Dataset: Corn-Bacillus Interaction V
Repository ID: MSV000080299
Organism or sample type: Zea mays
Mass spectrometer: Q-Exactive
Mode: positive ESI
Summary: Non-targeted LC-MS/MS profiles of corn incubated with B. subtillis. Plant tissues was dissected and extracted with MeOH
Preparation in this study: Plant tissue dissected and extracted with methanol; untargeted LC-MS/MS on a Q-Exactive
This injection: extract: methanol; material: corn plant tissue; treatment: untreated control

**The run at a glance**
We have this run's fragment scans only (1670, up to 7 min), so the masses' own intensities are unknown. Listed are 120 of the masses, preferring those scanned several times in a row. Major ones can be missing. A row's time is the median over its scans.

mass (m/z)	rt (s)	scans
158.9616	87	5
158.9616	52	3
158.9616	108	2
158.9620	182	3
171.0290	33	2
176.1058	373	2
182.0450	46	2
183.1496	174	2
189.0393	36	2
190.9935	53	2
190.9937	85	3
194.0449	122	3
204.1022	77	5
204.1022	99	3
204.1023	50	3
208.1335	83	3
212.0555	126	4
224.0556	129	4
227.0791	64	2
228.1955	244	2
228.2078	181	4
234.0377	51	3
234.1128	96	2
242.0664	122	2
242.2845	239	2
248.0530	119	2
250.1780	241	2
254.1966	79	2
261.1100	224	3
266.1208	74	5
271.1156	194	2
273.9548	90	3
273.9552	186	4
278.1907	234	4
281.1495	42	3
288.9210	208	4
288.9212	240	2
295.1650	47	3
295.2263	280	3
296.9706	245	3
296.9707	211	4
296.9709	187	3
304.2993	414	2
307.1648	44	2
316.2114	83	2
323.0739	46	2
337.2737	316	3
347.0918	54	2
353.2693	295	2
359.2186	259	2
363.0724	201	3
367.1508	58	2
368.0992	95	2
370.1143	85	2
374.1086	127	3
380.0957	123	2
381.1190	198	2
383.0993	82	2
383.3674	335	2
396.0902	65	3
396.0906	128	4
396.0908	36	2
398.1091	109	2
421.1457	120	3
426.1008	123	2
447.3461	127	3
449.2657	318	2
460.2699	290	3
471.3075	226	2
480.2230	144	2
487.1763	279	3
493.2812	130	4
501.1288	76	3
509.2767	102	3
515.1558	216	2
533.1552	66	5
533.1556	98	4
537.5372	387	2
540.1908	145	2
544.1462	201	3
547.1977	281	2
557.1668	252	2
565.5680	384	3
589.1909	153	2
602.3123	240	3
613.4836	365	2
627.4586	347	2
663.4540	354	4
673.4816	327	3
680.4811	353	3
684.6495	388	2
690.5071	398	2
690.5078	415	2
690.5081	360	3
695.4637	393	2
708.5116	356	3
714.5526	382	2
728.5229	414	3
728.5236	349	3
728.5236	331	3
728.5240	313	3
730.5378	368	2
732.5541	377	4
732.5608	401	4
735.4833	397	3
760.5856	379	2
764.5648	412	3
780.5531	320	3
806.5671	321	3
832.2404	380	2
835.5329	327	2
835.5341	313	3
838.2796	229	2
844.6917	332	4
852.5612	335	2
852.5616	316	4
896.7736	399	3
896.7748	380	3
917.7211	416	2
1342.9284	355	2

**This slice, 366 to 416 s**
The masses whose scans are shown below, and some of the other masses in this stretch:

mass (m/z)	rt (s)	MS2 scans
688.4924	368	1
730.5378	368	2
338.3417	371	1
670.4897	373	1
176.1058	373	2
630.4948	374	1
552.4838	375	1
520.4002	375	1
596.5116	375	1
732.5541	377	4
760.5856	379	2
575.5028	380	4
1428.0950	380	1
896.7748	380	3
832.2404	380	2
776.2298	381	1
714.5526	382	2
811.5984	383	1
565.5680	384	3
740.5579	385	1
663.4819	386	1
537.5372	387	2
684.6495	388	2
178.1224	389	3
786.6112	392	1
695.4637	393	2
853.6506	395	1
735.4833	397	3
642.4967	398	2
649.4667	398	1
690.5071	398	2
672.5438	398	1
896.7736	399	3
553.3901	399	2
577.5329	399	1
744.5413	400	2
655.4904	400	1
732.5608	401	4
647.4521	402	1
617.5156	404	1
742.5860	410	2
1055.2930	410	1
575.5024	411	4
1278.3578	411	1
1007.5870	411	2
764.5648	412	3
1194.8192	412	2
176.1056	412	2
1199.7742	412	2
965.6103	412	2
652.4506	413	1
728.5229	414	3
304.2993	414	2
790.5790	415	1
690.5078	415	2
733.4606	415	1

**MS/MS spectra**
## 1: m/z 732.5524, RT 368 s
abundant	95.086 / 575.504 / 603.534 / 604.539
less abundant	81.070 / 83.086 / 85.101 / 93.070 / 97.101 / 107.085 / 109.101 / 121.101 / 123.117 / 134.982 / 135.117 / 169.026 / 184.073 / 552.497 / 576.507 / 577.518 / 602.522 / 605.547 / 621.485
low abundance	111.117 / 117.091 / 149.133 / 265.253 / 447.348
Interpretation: Ion formula probably C36H78NO13+. A better scan would help confirm this.

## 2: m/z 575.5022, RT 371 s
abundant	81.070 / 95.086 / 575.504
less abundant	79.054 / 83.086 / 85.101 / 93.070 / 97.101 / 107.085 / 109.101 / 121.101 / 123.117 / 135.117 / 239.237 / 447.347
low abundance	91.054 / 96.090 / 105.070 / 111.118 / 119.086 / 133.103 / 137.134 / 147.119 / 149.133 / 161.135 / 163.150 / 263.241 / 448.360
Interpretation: Ion formula probably C37H67O4+. This spectrum alone may not be enough to confirm it.
Peaks: 79.054 C6H7+; 81.070 C6H9+; 83.086 C6H11+; 85.101 C6H13+; 91.054 C7H7+; 93.070 C7H9+; 95.086 C7H11+; 97.101 C7H13+; 105.070 C8H9+; 107.085 C8H11+; 109.101 C8H13+; 119.086 C9H11+; 121.101 C9H13+; 123.117 C9H15+; 135.117 C10H15+; 149.133 C11H17+; 239.237 C16H31O+; 447.347 C28H47O4+; 575.504 C37H67O4+ (precursor)

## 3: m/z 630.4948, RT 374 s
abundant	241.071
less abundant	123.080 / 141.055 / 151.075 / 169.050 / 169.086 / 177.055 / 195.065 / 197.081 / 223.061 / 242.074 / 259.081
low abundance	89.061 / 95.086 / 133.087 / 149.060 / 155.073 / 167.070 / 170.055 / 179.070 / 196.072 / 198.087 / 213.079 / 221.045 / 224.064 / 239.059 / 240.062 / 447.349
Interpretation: Ion C35H68NO8+, likely [M+NH4]+ of C35H64O8; structure open.
Peaks: 123.080 C8H11O+; 141.055 C7H9O3+; 149.060 C9H9O2+; 151.075 C9H11O2+; 167.070 C9H11O3+; 169.050 C8H9O4+; 169.086 C9H13O3+; 177.055 C10H9O3+; 179.070 C10H11O3+; 195.065 C10H11O4+; 197.081 C10H13O4+; 221.045 C11H9O5+; 223.061 C11H11O5+; 241.071 C11H13O6+; 259.081 C11H15O7+

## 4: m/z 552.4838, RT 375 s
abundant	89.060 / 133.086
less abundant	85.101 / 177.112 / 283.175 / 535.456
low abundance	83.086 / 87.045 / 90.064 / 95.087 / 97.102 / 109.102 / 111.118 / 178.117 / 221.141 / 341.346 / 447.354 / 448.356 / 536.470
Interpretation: Tentatively CCCCCCCCCCCCCCCCCCOCCOCCOCCOCCOCCOCCO or a related isomer (C30H62O7, [M+NH4]+). Likely class: Organooxygen compounds.
Peaks: 83.086 C6H11+; 85.101 C6H13+; 95.087 C7H11+; 283.175 C12H27O7+; 535.456 C30H63O7+ (loss of NH3)

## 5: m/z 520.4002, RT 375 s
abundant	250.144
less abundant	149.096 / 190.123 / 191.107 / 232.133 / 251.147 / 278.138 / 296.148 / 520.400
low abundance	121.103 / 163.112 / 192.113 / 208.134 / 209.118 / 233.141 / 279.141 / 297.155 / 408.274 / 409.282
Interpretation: Formula candidates: C31H54NO5+ 0.72. If C31H54NO5+: assigned product ions: 408.274 C23H38NO5+, 296.148 C15H22NO5+, 278.138 C15H20NO4+, 250.144 C14H20NO3+, 232.133 C14H18NO2+, 209.118 C12H17O3+, 208.134 C12H18NO2+, 191.107 C12H15O2+, 190.123 C12H16NO+, 163.112 C11H15O+, 149.096 C10H13O+. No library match.

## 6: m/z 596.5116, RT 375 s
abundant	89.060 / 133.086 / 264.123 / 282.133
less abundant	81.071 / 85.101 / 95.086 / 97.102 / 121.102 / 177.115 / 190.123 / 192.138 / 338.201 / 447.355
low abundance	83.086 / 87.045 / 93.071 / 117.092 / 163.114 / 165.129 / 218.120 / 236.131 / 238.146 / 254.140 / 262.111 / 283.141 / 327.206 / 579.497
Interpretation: Composition C32H70NO8+; not identified further. Likely class: Organooxygen compounds. A better scan would help confirm this.
Peaks: 81.071 C6H9+; 83.086 C6H11+; 85.101 C6H13+; 87.045 C4H7O2+; 93.071 C7H9+; 95.086 C7H11+; 97.102 C7H13+; 117.092 C6H13O2+; 190.123 C12H16NO+; 192.138 C12H18NO+

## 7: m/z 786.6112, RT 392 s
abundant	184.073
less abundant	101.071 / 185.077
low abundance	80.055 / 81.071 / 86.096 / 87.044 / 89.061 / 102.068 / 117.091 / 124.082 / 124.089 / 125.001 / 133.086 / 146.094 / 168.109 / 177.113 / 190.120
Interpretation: Small ions: 133.086 C6H13O3+, 117.091 C6H13O2+, 101.071 C4H9N2O+, 89.061 C4H9O2+, 87.044 C4H7O2+, 86.096 C5H12N+. Formula: undetermined. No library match.

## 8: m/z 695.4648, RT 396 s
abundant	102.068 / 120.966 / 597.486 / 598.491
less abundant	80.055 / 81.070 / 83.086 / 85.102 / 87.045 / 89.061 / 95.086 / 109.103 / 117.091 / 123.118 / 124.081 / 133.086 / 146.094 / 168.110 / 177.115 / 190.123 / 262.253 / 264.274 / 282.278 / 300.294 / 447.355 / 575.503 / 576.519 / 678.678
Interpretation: Probably PA 34:2, C37H69O8P, as [M+Na]+. A better scan would help confirm this.
Peaks: 81.070 C6H9+; 83.086 C6H11+; 85.102 C6H13+; 87.045 C4H7O2+; 95.086 C7H11+; 117.091 C6H13O2+; 575.503 C35H68NaO4+; 597.486 C37H66NaO4+ (loss of H3PO4); 598.491 C37H67NaO4+•

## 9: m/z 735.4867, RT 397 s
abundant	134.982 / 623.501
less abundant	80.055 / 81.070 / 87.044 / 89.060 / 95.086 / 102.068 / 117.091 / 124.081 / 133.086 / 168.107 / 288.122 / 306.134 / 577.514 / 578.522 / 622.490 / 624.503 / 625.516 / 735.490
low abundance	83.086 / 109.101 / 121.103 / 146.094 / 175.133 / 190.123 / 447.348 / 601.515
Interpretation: Small ions: 133.086 C6H13O3+, 109.101 C8H13+, 95.086 C7H11+, 89.060 C4H9O2+, 87.044 C4H7O2+, 83.086 C6H11+, 81.070 C6H9+. Formula: undetermined. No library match.

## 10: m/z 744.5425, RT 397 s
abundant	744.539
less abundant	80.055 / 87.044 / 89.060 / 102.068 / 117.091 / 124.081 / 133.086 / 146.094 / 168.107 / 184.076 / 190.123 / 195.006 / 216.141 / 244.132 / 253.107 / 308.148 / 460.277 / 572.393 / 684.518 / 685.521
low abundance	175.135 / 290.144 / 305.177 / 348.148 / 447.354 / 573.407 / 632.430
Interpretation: Neutral losses: C2H4O2 to 684.518. Small ions: 133.086 C6H13O3+, 117.091 C6H13O2+, 89.060 C4H9O2+, 87.044 C4H7O2+. Possible markers: 133.086 (polyethylene glycol unit), 89.060 (polyethylene glycol unit). Formula: undetermined. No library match.

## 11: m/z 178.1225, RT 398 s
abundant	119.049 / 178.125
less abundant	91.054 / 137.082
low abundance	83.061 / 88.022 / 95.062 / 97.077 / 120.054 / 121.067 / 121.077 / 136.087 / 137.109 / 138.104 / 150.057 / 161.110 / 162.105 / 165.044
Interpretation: Neutral losses: C3H9N to 119.049. Small ions: 91.054 C7H7+. Possible markers: 91.054 (benzyl or tropylium). Formula candidates: C11H16NO+ 0.20. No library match.

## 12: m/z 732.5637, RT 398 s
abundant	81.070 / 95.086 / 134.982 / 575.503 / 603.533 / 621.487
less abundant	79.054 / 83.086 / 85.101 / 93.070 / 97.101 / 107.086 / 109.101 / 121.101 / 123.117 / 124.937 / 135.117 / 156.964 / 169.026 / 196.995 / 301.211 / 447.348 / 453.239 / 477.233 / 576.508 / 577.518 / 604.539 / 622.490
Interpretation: Small ions: 135.117 C10H15+, 123.117 C9H15+, 121.101 C9H13+, 109.101 C8H13+, 107.086 C8H11+, 97.101 C7H13+, 95.086 C7H11+, 93.070 C7H9+, 85.101 C6H13+, 83.086 C6H11+, 81.070 C6H9+, 79.054 C6H7+. Formula: undetermined. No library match.

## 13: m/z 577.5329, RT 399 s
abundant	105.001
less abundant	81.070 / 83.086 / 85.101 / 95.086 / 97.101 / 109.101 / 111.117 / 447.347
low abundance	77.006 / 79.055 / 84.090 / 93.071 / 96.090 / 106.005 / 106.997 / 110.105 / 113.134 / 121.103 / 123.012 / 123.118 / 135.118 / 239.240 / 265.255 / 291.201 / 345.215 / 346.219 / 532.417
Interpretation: Ion formula probably C36H69N2O3+. This ion alone may not settle the call.
Peaks: 81.070 C6H9+; 83.086 C6H11+; 85.101 C6H13+; 93.071 C7H9+; 95.086 C7H11+; 97.101 C7H13+; 109.101 C8H13+; 111.117 C8H15+

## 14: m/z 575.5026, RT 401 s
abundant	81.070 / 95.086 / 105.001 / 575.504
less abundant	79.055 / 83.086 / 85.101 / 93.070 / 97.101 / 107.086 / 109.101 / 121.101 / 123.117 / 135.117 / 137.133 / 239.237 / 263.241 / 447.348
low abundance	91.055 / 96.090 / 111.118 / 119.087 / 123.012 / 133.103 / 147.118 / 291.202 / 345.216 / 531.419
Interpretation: Ion formula probably C37H67O4+. This spectrum alone may not be enough to confirm it.
Peaks: 79.055 C6H7+; 81.070 C6H9+; 83.086 C6H11+; 85.101 C6H13+; 91.055 C7H7+; 93.070 C7H9+; 95.086 C7H11+; 97.101 C7H13+; 107.086 C8H11+; 109.101 C8H13+; 121.101 C9H13+; 123.117 C9H15+; 135.117 C10H15+; 137.133 C10H17+; 239.237 C16H31O+; 447.348 C28H47O4+; 575.504 C37H67O4+ (precursor)

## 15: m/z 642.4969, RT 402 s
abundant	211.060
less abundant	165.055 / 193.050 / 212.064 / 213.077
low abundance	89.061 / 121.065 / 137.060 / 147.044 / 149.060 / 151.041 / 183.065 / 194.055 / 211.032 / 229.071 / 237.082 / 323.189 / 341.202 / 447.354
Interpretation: Tentatively 4,6-bis(tridecoxycarbonyl)cyclohexane-1,3-dicarboxylic acid, CCCCCCCCCCCCCOC(=O)C1CC(C(=O)OCCCCCCCCCCCCC)C(C(=O)O)CC1C(=O)O or a related isomer (C36H64O8, [M+NH4]+). Likely class: Carboxylic acids and derivatives.
Peaks: 121.065 C8H9O+; 137.060 C8H9O2+; 147.044 C9H7O2+; 149.060 C9H9O2+; 165.055 C9H9O3+; 183.065 C9H11O4+; 193.050 C10H9O4+; 211.060 C10H11O5+; 213.077 C10H13O5+; 229.071 C10H13O6+

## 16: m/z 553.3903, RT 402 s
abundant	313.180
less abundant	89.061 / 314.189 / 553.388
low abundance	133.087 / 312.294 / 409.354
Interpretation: Ion formula probably C30H58NaO5S+.
Ranked candidates for C30H58O5S [M+Na]+: Didodecyl 3,3'-sulphinylbispropionate, CCCCCCCCCCCCOC(=O)CC[S+]([O-])CCC(=O)OCCCCCCCCCCCC 0.37; not listed 0.63
Peaks: 313.180 C15H30NaO3S+; 553.388 C30H58NaO5S+ (precursor)

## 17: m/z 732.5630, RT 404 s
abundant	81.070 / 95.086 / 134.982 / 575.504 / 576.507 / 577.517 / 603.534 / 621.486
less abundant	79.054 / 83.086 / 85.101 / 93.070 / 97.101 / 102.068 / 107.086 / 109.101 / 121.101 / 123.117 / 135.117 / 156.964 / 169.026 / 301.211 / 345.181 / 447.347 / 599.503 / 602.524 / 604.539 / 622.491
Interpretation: Small ions: 135.117 C10H15+, 123.117 C9H15+, 121.101 C9H13+, 109.101 C8H13+, 107.086 C8H11+, 97.101 C7H13+, 95.086 C7H11+, 93.070 C7H9+, 85.101 C6H13+, 83.086 C6H11+, 81.070 C6H9+, 79.054 C6H7+. Formula: undetermined. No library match.

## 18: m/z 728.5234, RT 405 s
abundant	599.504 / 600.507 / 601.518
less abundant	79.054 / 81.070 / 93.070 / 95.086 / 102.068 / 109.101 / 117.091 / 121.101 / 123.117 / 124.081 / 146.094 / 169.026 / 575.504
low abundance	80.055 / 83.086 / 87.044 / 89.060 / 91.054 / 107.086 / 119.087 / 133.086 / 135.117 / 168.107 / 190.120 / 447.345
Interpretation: Ion formula probably C40H75NO8P+.
Peaks: 79.054 C6H7+; 81.070 C6H9+; 83.086 C6H11+; 87.044 C4H7O2+; 91.054 C7H7+; 93.070 C7H9+; 95.086 C7H11+; 107.086 C8H11+; 109.101 C8H13+; 117.091 C6H13O2+; 121.101 C9H13+; 123.117 C9H15+; 135.117 C10H15+; 169.026 C4H10O5P+; 447.345 C28H47O4+; 575.504 C37H67O4+; 599.504 C39H67O4+; 601.518 C39H69O4+

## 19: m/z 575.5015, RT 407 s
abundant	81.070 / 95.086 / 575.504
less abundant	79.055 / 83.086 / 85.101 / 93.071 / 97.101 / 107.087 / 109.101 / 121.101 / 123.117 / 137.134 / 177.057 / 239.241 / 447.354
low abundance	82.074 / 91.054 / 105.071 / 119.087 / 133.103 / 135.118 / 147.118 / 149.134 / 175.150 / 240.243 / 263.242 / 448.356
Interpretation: Small ions: 123.117 C9H15+, 121.101 C9H13+, 109.101 C8H13+, 97.101 C7H13+, 95.086 C7H11+, 93.071 C7H9+, 85.101 C6H13+, 83.086 C6H11+, 81.070 C6H9+, 79.055 C6H7+. Formula: undetermined. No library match.

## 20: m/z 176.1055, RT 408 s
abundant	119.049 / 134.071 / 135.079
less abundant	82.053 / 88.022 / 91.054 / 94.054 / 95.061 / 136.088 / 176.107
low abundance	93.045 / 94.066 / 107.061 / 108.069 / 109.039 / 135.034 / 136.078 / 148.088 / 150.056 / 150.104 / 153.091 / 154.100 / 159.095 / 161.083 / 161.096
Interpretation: Ion formula probably C9H15NNaO+. This ion alone may not settle the call.

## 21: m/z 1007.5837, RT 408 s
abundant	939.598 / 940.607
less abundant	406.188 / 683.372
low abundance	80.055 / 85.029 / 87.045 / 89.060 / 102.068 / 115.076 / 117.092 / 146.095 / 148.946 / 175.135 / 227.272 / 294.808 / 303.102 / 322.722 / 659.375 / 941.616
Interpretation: Small ions: 115.076 C6H11O2+, 89.060 C4H9O2+, 87.045 C4H7O2+. Formula: undetermined. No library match.

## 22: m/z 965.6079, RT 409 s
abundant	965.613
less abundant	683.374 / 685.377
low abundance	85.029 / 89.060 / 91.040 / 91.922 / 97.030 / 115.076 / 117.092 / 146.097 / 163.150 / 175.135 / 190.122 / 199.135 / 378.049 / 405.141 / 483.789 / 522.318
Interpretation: Ion formula probably C51H91NaO13P+. A better scan would help confirm this.

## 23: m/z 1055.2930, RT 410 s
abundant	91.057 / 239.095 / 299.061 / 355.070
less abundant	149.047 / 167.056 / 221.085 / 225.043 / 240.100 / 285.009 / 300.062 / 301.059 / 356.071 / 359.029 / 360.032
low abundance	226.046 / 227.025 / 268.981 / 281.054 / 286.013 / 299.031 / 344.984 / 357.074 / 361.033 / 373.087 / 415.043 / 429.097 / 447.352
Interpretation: Reads as siloxane background ion.

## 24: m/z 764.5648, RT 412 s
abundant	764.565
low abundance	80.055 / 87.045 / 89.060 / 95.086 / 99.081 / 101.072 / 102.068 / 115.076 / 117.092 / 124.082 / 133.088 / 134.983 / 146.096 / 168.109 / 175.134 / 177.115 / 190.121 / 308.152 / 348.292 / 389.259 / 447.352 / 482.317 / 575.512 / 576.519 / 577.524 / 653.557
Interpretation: Ion formula probably C42H79NNaO9+. A better scan would help confirm this.

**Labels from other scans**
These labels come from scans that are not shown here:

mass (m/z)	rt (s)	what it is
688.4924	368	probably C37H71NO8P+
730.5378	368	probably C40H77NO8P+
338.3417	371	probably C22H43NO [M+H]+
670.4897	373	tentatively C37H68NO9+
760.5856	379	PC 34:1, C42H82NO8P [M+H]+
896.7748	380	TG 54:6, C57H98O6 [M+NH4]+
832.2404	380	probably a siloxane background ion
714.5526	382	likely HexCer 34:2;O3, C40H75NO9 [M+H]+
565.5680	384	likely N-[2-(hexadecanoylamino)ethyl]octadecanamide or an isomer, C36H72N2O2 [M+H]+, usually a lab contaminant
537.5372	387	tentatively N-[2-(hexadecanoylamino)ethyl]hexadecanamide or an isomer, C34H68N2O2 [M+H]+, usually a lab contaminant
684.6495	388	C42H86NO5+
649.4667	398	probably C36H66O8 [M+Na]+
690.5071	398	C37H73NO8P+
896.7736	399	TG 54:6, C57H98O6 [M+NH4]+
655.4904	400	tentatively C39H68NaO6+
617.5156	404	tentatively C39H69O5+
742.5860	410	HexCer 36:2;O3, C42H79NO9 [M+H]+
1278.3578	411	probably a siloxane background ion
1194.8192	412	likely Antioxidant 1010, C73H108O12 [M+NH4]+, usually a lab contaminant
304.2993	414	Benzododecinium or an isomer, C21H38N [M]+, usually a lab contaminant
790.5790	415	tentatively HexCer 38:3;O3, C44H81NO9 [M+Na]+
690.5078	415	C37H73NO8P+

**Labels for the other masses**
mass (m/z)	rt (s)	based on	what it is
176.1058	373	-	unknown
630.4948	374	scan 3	probably C35H64O8 [M+NH4]+
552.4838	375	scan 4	tentatively CCCCCCCCCCCCCCCCCCOCCOCCOCCOCCOCCOCCO or an isomer, C30H62O7 [M+NH4]+, usually a lab contaminant
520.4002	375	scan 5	unknown
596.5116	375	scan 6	probably C32H70NO8+
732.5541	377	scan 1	tentatively C36H78NO13+
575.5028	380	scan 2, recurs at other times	tentatively C37H67O4+ (perhaps background, or a peak's tail)
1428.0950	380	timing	probably [2M+H]+ of the molecule that gives 714.5526 (likely HexCer 34:2;O3)
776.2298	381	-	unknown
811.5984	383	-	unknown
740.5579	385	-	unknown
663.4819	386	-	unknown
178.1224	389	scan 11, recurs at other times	unknown (perhaps background, or a peak's tail)
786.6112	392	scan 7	unknown
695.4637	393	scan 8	likely PA 34:2, C37H69O8P [M+Na]+
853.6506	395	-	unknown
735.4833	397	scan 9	unknown
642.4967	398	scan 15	tentatively 4,6-bis(tridecoxycarbonyl)cyclohexane-1,3-dicarboxylic acid or an isomer, C36H64O8 [M+NH4]+, usually a lab contaminant
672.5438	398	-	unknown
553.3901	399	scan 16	tentatively C30H58NaO5S+
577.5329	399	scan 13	tentatively C36H69N2O3+
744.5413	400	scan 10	unknown
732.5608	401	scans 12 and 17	unknown
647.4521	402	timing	probably [M+Na]+ of the molecule that gives 642.4967 (C36H64O8), usually a lab contaminant
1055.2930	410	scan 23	probably a siloxane background ion
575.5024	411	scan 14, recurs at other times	tentatively C37H67O4+ (perhaps background, or a peak's tail)
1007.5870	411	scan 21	unknown
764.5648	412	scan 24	tentatively C42H79NNaO9+
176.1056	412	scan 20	tentatively C9H15NNaO+
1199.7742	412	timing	probably [M+Na]+ of the molecule that gives 1194.8192 (likely Antioxidant 1010), usually a lab contaminant
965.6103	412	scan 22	tentatively C51H91NaO13P+
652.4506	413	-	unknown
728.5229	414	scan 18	tentatively C40H75NO8P+
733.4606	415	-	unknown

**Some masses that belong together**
- At 382 s, 2 masses probably come from one molecule, likely HexCer 34:2;O3 (C40H75NO9): 714.5526 [M+H]+ and 1428.0950 [2M+H]+.
- At 398 s, 2 masses probably come from one molecule, tentatively 4,6-bis(tridecoxycarbonyl)cyclohexane-1,3-dicarboxylic acid or an isomer (C36H64O8), usually a lab contaminant: 642.4967 [M+NH4]+ and 647.4521 [M+Na]+.
- At 412 s, 2 masses probably come from one molecule, likely Antioxidant 1010 (C73H108O12), usually a lab contaminant: 1194.8192 [M+NH4]+ and 1199.7742 [M+Na]+.